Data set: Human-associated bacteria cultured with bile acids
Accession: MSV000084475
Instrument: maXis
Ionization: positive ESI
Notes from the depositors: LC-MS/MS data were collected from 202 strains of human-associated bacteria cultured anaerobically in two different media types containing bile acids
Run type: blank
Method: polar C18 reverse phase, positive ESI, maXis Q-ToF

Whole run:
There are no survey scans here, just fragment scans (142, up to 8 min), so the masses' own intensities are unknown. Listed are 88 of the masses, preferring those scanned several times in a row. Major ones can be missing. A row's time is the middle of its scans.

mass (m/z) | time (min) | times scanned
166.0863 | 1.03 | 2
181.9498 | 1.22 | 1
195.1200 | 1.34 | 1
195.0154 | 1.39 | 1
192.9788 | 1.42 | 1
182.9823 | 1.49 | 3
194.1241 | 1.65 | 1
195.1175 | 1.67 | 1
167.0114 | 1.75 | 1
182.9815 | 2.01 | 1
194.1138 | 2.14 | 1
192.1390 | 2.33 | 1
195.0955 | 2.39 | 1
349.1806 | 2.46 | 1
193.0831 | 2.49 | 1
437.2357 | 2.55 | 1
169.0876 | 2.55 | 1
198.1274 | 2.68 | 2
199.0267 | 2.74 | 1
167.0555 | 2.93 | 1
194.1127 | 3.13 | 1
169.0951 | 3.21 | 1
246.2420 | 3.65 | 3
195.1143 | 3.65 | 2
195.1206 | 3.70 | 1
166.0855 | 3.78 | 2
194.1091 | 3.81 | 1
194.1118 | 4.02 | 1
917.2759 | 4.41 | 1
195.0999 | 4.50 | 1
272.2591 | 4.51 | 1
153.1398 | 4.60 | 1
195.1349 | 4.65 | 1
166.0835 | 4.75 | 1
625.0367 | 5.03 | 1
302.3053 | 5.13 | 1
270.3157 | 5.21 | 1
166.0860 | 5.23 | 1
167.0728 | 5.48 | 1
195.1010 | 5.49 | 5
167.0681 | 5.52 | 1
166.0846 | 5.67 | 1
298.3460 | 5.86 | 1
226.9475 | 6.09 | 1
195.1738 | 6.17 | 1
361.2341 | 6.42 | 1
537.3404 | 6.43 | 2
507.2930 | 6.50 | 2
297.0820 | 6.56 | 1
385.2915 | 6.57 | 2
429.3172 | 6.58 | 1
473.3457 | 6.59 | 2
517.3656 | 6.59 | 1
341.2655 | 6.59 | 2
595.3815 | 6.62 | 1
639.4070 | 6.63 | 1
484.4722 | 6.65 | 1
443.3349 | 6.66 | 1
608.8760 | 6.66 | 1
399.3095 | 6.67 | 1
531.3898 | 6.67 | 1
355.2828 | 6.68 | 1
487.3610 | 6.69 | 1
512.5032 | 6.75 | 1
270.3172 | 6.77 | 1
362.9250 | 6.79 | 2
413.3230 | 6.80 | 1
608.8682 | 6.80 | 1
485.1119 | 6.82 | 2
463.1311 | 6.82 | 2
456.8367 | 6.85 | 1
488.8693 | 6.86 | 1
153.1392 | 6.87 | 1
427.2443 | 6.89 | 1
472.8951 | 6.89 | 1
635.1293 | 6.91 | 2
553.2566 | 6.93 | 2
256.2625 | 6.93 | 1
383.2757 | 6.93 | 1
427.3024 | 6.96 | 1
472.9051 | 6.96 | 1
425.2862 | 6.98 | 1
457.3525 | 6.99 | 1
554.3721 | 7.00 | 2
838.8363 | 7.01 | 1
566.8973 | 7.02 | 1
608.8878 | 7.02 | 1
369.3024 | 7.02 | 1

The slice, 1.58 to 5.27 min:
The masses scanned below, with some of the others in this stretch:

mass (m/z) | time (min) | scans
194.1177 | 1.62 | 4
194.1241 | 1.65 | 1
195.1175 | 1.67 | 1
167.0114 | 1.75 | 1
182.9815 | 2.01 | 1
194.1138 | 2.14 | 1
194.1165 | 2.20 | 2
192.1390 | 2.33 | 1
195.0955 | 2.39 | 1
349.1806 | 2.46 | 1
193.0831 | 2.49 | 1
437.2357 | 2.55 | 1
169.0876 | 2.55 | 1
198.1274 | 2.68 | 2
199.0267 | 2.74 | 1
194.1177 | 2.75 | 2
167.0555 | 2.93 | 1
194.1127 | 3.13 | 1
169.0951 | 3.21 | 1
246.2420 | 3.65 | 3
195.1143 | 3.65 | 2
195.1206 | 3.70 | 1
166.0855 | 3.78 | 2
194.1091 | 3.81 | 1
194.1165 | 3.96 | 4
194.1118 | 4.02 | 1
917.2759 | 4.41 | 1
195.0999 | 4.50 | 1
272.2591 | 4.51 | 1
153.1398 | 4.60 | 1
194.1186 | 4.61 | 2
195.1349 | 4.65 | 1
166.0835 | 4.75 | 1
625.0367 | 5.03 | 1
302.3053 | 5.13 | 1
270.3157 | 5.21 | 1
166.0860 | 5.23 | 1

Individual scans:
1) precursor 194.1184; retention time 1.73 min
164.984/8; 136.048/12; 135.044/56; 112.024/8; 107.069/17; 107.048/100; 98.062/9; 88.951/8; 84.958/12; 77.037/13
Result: Tentative composition C11H16NO2+.

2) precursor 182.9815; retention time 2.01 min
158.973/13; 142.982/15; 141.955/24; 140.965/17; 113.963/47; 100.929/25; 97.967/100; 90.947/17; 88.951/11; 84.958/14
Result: Likely inorganic or metal-containing ion.

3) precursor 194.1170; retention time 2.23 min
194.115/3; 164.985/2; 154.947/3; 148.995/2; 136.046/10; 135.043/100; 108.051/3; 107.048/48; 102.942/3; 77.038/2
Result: The ion is C11H16NO2+. This scan alone may not settle the call.

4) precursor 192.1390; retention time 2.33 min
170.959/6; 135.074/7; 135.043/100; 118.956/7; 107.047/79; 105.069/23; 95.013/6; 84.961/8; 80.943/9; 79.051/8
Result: Tentative composition C12H18NO+. This scan alone may not settle the call. Much of the strong signal is not assigned to this ion.

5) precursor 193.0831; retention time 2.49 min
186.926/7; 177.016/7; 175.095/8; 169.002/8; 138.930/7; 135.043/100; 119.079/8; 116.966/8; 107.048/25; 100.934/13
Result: Tentative composition C9H14NaO3+. This scan alone may not settle the call.

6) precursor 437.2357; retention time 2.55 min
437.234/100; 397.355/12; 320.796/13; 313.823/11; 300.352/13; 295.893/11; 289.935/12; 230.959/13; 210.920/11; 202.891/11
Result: Tentative composition C19H34N4NaO6+. This ion alone may not settle the call. Much of the strong signal is not assigned to this ion.

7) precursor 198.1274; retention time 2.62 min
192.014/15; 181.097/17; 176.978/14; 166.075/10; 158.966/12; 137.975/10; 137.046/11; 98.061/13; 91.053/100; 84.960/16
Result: The ion is C14H16N+.

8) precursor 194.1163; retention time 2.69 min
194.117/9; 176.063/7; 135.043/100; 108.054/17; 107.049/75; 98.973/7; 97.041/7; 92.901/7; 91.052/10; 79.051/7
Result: Tentative composition C11H16NO2+. This scan alone may not settle the call.
Possible structures (probability):
- (4-carboxyphenyl)methyl-trimethylazanium, C[N+](C)(C)Cc1ccc(C(=O)O)cc1 as [M]+ (0.11)
- 2-phenyl-2-(trimethylazaniumyl)acetate, C[N+](C)(C)C(C(=O)[O-])c1ccccc1 as [M+H]+ (0.03)
- C[N+](C)(C)CC(=O)c1ccc(O)cc1 as [M]+ (in silico) (0.03)
- other (0.83)
Annotated peaks:
- 194.117 = C11H16NO2+ precursor
- 135.043 = C8H7O2+ (loss of C3H9N)
- 107.049 = C7H7O+ (loss of C4H9NO)

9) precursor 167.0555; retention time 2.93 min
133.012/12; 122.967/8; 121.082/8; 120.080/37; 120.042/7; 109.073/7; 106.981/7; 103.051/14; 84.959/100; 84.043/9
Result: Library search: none. No confident formula.

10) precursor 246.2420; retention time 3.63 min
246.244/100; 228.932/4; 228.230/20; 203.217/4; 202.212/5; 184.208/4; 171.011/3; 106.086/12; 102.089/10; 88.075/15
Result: Tentative composition C14H32NO2+.

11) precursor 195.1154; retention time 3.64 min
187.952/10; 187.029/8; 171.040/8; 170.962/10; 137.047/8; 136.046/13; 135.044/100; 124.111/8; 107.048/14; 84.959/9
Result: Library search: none. No confident formula.

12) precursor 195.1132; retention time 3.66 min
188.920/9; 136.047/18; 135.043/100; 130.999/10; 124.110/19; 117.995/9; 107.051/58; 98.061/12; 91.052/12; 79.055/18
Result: The ion is C10H15N2O2+. This scan alone may not settle the call.

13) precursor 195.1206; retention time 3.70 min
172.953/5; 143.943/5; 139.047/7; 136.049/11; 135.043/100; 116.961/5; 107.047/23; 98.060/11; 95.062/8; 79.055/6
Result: The ion is C11H16NO2+. The selected precursor is its M+1 isotope peak.

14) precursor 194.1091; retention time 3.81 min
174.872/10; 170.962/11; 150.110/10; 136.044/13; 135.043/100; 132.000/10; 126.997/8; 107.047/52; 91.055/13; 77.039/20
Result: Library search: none. No confident formula.

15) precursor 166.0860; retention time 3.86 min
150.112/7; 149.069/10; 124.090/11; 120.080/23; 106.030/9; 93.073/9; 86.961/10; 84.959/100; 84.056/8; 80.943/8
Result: Tentative composition C9H12NO2+. Much of the strong signal is not assigned to this ion.

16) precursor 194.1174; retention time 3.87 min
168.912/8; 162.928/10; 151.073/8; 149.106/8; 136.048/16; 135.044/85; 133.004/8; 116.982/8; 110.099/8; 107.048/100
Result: The ion is C11H16NO2+. This scan alone may not settle the call.

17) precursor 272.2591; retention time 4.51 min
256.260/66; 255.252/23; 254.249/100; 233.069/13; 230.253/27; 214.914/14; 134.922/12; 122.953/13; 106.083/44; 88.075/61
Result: Ion C16H34NO2+, likely [M+H]+ of C16H33NO2; structure open. Much of the strong signal is not assigned to this ion.

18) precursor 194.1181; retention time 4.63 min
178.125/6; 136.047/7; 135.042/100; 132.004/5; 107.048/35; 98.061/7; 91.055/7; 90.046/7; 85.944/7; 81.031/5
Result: The ion is C11H16NO2+. This scan alone may not settle the call. Much of the strong signal is not assigned to this ion.

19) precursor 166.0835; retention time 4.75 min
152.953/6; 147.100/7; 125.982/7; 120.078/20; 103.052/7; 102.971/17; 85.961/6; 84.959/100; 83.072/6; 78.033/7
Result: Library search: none. No confident formula. Mass differences fit CH2O2 to 120.078.

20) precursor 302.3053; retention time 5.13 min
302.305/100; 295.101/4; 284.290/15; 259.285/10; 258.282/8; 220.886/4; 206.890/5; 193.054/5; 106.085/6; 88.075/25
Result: The ion is C18H40NO2+.

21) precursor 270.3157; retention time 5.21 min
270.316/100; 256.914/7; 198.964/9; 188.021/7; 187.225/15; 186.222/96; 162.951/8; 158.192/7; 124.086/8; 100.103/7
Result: The ion is C18H40N+. Likely class: Organonitrogen compounds. This scan alone may not settle the call.
Annotated peaks:
- 270.316 = C18H40N+ precursor
- 186.222 = C12H28N+ (loss of C6H12)

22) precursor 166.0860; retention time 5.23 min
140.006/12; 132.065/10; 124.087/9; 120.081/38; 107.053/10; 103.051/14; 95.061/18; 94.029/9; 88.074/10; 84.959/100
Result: The ion is C9H12NO2+. This scan alone may not settle the call. Much of the strong signal is not assigned to this ion.

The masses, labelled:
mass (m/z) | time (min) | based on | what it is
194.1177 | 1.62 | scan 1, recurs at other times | tentatively C11H16NO2+ (perhaps background, or a peak's tail)
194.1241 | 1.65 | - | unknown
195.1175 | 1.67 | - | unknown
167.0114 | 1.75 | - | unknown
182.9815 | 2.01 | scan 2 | probably an inorganic or metal-containing ion
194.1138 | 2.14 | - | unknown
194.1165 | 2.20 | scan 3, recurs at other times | probably C11H16NO2+ (perhaps background, or a peak's tail)
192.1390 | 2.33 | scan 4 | tentatively C12H18NO+ (the spectrum may be mixed)
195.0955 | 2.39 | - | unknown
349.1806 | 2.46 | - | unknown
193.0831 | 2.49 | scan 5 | tentatively C9H14NaO3+
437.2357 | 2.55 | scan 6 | tentatively C19H34N4NaO6+ (the spectrum may be mixed)
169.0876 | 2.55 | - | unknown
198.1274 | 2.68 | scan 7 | probably C14H16N+
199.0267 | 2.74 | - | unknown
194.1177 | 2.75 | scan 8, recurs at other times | tentatively C11H16NO2+ (perhaps background, or a peak's tail)
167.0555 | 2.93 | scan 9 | unknown
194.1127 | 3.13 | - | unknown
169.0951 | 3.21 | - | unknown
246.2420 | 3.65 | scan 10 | tentatively C14H32NO2+
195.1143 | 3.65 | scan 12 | probably C10H15N2O2+
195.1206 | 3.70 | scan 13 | perhaps an isotope peak of C11H16NO2+
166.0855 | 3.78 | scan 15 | tentatively C9H12NO2+ (the spectrum may be mixed)
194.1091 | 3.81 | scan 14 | unknown
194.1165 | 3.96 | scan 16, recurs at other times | probably C11H16NO2+ (perhaps background, or a peak's tail)
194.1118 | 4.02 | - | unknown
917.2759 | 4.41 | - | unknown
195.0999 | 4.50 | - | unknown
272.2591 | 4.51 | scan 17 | probably C16H33NO2 [M+H]+ (the spectrum may be mixed)
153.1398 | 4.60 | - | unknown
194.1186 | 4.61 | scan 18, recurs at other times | probably C11H16NO2+ (the spectrum may be mixed) (perhaps background, or a peak's tail)
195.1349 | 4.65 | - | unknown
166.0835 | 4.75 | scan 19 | unknown
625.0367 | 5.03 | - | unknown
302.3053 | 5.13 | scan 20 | probably C18H40NO2+
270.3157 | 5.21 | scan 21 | probably C18H40N+
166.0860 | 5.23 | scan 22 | probably C9H12NO2+ (the spectrum may be mixed)